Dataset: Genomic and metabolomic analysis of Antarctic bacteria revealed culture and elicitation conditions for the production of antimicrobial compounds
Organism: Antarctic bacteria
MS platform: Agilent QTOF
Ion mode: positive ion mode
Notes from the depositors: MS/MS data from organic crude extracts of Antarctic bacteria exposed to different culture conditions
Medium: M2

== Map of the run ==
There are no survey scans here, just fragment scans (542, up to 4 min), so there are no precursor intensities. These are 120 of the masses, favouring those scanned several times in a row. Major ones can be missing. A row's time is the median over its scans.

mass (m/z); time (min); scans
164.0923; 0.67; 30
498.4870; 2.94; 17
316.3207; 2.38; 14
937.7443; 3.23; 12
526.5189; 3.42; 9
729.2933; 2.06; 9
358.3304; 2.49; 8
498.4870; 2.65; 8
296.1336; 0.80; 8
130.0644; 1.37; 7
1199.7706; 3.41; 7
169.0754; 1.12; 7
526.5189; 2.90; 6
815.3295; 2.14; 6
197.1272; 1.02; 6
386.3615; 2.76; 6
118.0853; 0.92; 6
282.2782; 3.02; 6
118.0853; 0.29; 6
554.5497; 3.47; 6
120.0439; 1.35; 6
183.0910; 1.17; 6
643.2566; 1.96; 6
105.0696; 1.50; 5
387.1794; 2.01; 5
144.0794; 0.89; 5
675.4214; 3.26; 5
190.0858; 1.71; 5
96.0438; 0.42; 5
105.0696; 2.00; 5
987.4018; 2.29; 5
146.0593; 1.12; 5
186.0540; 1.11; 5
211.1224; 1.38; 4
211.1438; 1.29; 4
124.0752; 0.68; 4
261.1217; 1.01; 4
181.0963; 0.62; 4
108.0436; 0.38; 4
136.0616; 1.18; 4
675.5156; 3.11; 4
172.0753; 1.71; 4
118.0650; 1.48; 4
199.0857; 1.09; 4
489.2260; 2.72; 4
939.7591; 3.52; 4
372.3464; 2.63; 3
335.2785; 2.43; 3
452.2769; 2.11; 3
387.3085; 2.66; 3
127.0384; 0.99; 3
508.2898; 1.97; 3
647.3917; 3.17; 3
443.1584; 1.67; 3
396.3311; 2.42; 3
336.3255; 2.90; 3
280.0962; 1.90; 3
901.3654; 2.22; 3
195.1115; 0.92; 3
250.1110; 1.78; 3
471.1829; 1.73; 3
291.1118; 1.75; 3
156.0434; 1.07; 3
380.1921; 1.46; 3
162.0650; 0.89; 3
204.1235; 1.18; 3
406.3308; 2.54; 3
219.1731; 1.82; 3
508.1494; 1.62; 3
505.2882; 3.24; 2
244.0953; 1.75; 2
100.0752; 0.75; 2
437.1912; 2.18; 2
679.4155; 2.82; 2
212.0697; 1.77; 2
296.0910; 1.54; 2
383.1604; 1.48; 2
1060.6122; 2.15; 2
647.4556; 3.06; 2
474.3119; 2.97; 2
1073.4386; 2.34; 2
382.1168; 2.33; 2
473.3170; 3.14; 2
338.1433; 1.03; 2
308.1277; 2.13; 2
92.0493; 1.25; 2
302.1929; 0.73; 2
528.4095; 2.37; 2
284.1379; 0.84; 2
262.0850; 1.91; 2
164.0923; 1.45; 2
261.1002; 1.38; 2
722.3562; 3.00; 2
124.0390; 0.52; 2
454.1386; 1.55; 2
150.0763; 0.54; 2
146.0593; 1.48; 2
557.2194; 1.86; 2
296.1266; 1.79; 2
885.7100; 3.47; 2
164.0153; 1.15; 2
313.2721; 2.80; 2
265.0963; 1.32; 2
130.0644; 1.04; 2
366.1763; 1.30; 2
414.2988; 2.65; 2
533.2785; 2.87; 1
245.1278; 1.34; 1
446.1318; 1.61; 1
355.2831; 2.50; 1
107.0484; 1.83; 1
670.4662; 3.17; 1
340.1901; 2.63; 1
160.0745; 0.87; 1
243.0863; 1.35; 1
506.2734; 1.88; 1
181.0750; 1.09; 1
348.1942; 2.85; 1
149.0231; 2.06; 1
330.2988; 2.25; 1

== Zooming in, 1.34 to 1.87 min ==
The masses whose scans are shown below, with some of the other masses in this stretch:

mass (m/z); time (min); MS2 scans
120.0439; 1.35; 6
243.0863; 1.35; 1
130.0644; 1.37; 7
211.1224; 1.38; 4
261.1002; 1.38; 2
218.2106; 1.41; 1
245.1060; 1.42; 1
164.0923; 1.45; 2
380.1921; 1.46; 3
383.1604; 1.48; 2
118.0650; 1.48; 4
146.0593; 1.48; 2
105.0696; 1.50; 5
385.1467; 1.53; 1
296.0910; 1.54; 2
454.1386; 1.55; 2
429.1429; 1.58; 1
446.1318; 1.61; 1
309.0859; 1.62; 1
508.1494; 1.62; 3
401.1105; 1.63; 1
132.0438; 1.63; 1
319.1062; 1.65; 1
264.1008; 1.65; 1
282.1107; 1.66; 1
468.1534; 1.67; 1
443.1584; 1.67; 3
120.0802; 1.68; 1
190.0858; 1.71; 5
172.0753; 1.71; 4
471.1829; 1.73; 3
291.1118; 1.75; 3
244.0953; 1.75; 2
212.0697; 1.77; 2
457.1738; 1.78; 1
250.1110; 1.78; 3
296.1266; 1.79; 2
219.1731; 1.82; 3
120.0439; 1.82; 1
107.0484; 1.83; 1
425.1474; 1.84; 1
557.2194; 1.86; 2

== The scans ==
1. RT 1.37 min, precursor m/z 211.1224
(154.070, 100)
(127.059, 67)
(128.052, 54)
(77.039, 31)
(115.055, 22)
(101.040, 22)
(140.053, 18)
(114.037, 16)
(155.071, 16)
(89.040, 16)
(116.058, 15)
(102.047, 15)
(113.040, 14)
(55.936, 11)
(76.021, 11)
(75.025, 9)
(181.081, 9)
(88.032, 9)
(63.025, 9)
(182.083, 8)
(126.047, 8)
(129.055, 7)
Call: Best ion formula, uncertain: C14H15N2+. A better scan would help confirm this. Some main peaks are unassigned, so the spectrum may be mixed.

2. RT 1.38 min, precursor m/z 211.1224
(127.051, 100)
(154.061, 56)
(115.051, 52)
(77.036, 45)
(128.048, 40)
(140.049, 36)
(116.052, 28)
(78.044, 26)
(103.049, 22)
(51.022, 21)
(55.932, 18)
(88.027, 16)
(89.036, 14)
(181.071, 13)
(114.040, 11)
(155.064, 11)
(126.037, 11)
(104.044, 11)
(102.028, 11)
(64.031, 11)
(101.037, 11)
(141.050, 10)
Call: Best ion formula, uncertain: C14H15N2+. A better scan would help confirm this. Some main peaks are unassigned, so the spectrum may be mixed.

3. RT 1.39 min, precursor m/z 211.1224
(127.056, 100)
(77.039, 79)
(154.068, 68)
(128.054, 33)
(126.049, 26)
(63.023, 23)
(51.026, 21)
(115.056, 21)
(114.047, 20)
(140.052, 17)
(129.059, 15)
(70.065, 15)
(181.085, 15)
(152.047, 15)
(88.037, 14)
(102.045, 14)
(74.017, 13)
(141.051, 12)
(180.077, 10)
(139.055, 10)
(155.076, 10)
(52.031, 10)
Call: Best ion formula, uncertain: C14H15N2+. A better scan would help confirm this. Some main peaks are unassigned, so the spectrum may be mixed.

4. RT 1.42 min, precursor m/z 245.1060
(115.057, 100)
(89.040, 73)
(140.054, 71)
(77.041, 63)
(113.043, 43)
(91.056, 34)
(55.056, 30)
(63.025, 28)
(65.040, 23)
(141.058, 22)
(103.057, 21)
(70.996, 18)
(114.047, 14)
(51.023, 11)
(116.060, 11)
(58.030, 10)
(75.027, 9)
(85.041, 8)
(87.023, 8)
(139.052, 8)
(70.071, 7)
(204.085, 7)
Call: By mass alone: 85.041 C3H5N2O+, 58.030 C2H4NO+. Formula candidates: C9H17N4O2S+ 0.09. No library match.

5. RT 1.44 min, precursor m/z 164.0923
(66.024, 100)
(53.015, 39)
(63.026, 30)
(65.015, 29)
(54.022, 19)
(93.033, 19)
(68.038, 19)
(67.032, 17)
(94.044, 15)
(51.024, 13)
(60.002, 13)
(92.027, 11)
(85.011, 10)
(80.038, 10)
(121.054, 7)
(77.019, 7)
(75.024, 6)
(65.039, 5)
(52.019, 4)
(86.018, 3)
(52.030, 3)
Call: Composition C7H10N5+; not identified further. A better scan would help confirm this. Some main peaks are unassigned, so the spectrum may be mixed.

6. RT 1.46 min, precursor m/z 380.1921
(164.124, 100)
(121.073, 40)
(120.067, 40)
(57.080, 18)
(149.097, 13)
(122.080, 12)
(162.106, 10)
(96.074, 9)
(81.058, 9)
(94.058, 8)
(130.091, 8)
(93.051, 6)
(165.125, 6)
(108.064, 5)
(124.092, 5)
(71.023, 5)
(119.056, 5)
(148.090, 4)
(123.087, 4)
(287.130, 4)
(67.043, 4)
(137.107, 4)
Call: By mass alone: 122.080 C4H12NO3+, 108.064 C3H10NO3+. Formula: undetermined. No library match.

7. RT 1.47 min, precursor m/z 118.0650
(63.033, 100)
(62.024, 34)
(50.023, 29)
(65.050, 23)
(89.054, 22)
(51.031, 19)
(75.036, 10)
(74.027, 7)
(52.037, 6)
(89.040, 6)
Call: Best ion formula, uncertain: C8H8N+. Some main peaks are unassigned, so the spectrum may be mixed.

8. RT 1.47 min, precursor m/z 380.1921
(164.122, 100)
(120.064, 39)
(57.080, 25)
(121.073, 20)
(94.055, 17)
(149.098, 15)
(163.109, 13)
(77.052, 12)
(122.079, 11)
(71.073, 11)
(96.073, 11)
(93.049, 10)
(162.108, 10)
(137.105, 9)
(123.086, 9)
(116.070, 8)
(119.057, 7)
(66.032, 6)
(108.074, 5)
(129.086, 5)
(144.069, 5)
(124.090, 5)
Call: By mass alone: 120.064 C4H10NO3+, 116.070 C5H10NO2+. Formula: undetermined. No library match.

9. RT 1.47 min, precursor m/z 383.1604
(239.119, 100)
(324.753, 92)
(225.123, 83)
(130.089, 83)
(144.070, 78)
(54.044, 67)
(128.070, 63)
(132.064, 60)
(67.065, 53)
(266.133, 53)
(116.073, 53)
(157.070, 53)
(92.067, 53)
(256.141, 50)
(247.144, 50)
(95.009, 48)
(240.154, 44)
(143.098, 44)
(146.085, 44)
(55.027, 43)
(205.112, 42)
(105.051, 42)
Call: By mass alone: 132.064 C5H10NO3+, 55.027 C2H3N2+. Formula: undetermined. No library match.

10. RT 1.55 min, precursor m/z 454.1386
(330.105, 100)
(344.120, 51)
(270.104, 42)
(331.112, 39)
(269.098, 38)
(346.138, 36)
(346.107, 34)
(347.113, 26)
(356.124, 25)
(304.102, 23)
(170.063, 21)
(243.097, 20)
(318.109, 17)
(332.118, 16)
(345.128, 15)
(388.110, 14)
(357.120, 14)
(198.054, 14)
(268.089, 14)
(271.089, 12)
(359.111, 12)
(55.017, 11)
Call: By mass alone: 55.017 C3H3O+. Formula: undetermined. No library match.

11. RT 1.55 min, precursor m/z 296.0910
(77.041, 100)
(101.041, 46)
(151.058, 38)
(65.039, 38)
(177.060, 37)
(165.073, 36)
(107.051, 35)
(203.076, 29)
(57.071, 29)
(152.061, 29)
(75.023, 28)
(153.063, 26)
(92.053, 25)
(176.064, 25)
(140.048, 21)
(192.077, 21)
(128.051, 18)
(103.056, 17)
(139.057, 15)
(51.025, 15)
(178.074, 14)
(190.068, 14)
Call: Best ion formula, uncertain: C17H14NO4+. This ion alone may not settle the call. Some main peaks are unassigned, so the spectrum may be mixed.

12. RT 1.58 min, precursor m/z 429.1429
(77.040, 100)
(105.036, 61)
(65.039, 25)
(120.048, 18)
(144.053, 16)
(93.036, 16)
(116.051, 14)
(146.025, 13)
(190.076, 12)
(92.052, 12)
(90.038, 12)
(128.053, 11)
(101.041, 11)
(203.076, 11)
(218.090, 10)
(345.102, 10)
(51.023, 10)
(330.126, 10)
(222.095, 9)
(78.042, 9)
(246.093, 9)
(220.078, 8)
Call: Precursor loses C12H20O10 to 105.036. By mass alone: 65.039 C5H5+. Formula: undetermined. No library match.

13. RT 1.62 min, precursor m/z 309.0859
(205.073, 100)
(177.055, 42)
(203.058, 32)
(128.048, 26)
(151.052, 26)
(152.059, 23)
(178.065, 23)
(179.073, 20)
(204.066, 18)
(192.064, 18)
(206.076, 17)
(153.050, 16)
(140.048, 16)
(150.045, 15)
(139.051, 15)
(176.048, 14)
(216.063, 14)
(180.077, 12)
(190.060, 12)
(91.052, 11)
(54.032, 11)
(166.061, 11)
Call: Ion C17H13N2O4+, likely [M+H]+ of C17H12N2O4; structure open.
Peaks: 216.063: C12H10NO3+ (C5H3NO lost) | 205.073: C14H9N2+ (C3H4O4 lost) | 204.066: C11H10NO3+ (C6H3NO lost) | 178.065: C13H8N+ (C4H5NO4 lost) | 177.055: C10H9O3+ (C7H4N2O lost) | 151.052: C12H7+ (C5H6N2O4 lost) | 140.048: C10H6N+ (C7H7NO4 lost) | 139.051: C6H7N2O2+ (C11H6O2 lost) | 128.048: C9H6N+ (C8H7NO4 lost) | 91.052: C7H7+
Structure candidates for C17H12N2O4 [M+H]+, most likely first: Flazin, O=C(O)c1cc2c([nH]c3ccccc32)c(-c2ccc(CO)o2)n1, p=36% | O=C(O)C(=Cc1c[nH]c2ncccc12)c1ccc2c(c1)OCO2, p=4% | none of these, p=60%

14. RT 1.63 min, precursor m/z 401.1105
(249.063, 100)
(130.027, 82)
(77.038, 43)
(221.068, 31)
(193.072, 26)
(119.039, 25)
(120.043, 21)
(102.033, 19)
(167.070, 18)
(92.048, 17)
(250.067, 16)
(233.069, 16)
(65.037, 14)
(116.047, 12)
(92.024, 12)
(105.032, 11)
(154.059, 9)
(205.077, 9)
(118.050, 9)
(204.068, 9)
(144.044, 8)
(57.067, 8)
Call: Formula candidates: C21H18N2NaO5+ 0.23; C15H21N4O7S+ 0.11. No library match.

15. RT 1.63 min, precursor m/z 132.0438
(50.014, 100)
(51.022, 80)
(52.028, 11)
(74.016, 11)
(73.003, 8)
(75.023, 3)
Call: Composition C8H6NO+; not identified further.
Peaks: 51.022: C4H3+ (C4H3NO lost)

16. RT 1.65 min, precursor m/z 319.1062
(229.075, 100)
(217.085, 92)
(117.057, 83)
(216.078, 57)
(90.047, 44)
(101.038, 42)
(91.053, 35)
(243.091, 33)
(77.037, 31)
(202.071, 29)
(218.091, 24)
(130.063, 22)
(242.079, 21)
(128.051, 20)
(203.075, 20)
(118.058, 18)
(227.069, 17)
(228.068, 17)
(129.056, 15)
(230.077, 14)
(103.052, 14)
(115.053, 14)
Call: Best ion formula, uncertain: C19H15N2O3+.
Peaks: 243.091: C17H11N2+ (C2H4O3 lost) | 242.079: C14H12NO3+ (C5H3N lost) | 229.075: C16H9N2+ (C3H6O3 lost) | 227.069: C14H11O3+ (C5H4N2 lost) | 216.078: C16H10N+ (C3H5NO3 lost) | 130.063: C9H8N+ (C10H7NO3 lost) | 128.051: C9H6N+ (C10H9NO3 lost) | 115.053: C9H7+ | 101.038: C8H5+ | 91.053: C7H7+ | 77.037: C6H5+

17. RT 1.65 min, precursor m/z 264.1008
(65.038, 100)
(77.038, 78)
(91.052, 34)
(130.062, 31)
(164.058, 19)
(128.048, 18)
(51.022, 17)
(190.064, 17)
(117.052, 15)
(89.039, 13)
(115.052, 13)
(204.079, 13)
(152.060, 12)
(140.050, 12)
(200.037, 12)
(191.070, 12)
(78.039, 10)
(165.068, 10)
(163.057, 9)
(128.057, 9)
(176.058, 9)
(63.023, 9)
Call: Precursor loses C2H4O2 to 204.079. By mass alone: 89.039 C7H5+. Formula: undetermined. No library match.

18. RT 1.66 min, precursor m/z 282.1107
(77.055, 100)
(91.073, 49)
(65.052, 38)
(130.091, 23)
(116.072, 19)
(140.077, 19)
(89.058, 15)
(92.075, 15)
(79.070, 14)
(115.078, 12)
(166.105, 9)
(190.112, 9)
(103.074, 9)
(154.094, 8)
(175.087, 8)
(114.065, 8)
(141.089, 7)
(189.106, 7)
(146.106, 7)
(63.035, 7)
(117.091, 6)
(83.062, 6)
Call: By mass alone: 116.072 C5H10NO2+. Formula: undetermined. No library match.

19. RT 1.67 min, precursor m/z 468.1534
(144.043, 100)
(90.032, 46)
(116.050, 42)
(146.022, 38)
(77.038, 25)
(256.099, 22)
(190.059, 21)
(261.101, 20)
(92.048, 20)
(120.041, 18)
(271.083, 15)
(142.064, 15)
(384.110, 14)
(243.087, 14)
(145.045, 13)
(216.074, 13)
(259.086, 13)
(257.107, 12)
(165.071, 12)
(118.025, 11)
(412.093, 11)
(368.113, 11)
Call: Precursor loses C4H8 to 412.093. By mass alone: 116.050 C8H6N+. Formula: undetermined. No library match.

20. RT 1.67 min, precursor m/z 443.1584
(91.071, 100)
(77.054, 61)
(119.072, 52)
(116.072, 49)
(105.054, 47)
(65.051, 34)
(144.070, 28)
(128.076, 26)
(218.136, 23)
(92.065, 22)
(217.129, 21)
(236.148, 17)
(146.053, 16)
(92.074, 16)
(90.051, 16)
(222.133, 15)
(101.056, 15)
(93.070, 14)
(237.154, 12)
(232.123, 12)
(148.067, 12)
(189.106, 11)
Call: By mass alone: 116.072 C5H10NO2+, 105.054 C4H9O3+, 93.070 C7H9+. Formula: undetermined. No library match.

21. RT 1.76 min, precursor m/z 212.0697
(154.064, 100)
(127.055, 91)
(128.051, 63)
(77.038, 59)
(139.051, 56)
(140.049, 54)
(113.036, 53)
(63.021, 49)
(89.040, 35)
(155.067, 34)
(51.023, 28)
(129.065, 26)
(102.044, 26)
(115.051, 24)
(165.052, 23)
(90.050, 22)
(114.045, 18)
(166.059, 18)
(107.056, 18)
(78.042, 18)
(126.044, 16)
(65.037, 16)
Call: Ion C13H10NO2+, likely [M+H]+ of C13H9NO2; structure open.
Peaks: 154.064: C11H8N+ (C2H2O2 lost) | 140.049: C10H6N+ (C3H4O2 lost) | 128.051: C9H6N+ (C4H4O2 lost) | 127.055: C10H7+ (C3H3NO2 lost) | 89.040: C7H5+ (C6H5NO2 lost) | 77.038: C6H5+ (C7H5NO2 lost) | 65.037: C5H5+ (C8H5NO2 lost) | 63.021: C5H3+ (C8H7NO2 lost) | 51.023: C4H3+ (C9H7NO2 lost)

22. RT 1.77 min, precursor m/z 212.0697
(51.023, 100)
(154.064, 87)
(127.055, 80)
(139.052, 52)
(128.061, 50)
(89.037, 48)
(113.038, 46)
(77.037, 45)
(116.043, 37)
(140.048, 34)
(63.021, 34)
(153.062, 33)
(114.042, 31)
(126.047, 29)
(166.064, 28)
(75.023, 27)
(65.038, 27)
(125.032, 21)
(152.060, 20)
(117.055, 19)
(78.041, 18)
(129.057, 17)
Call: Ion C13H10NO2+, likely [M+H]+ of C13H9NO2; structure open.
Peaks: 166.064: C12H8N+ (CH2O2 lost) | 154.064: C11H8N+ (C2H2O2 lost) | 140.048: C10H6N+ (C3H4O2 lost) | 139.052: C11H7+ (C2H3NO2 lost) | 127.055: C10H7+ (C3H3NO2 lost) | 113.038: C9H5+ (C4H5NO2 lost) | 89.037: C7H5+ (C6H5NO2 lost) | 77.037: C6H5+ (C7H5NO2 lost) | 65.038: C5H5+ (C8H5NO2 lost) | 63.021: C5H3+ (C8H7NO2 lost) | 51.023: C4H3+ (C9H7NO2 lost)

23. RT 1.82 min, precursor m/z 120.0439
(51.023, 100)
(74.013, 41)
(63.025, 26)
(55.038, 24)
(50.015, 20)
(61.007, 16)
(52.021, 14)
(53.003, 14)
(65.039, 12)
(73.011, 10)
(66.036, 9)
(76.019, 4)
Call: Composition C7H6NO+; not identified further.
Peaks: 65.039: C5H5+ (C2HNO lost) | 53.003: C3HO+ (C4H5N lost) | 51.023: C4H3+ (C3H3NO lost)

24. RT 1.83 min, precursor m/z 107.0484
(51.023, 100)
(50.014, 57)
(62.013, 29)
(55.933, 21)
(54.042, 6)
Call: Composition C7H7O+; not identified further.
Peaks: 51.023: C4H3+ (C3H4O lost)

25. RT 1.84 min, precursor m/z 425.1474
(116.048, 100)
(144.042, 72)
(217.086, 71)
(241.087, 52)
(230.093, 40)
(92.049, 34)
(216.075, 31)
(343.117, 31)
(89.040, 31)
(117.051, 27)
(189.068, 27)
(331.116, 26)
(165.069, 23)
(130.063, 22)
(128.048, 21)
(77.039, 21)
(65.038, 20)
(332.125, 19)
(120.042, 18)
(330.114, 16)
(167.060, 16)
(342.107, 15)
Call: By mass alone: 92.049 C6H6N+, 77.039 C6H5+. Formula: undetermined. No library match.

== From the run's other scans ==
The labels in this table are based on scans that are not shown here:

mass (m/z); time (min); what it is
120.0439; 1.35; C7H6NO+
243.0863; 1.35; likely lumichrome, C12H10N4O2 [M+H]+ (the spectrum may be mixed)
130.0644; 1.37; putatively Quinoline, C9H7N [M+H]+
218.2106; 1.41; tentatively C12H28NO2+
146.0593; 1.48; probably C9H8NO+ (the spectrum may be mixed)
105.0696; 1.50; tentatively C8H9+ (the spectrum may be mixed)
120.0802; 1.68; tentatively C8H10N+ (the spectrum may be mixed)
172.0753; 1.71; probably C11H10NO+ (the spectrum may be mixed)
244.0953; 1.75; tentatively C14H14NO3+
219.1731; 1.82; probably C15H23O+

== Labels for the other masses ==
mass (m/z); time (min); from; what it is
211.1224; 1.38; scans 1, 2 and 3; tentatively C14H15N2+ (the spectrum may be mixed)
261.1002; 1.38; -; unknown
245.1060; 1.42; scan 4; unknown
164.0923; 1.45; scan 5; probably C7H10N5+ (the spectrum may be mixed)
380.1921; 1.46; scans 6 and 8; unknown
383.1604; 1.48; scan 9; unknown
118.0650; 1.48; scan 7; tentatively C8H8N+ (the spectrum may be mixed)
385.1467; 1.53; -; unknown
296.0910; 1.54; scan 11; tentatively C17H14NO4+ (the spectrum may be mixed)
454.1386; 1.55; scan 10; unknown
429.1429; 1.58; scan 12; unknown
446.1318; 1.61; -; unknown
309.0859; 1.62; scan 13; probably C17H12N2O4 [M+H]+
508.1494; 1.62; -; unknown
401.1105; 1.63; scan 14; unknown
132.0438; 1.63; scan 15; C8H6NO+
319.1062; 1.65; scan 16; tentatively C19H15N2O3+
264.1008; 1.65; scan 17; unknown
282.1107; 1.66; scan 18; unknown
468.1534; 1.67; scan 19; unknown
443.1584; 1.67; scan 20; unknown
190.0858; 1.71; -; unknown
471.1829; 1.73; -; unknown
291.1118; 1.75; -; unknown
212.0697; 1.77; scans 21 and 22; probably C13H9NO2 [M+H]+
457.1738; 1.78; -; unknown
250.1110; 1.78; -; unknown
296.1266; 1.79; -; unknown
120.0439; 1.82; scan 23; C7H6NO+
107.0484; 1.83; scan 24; C7H7O+
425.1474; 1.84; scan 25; unknown
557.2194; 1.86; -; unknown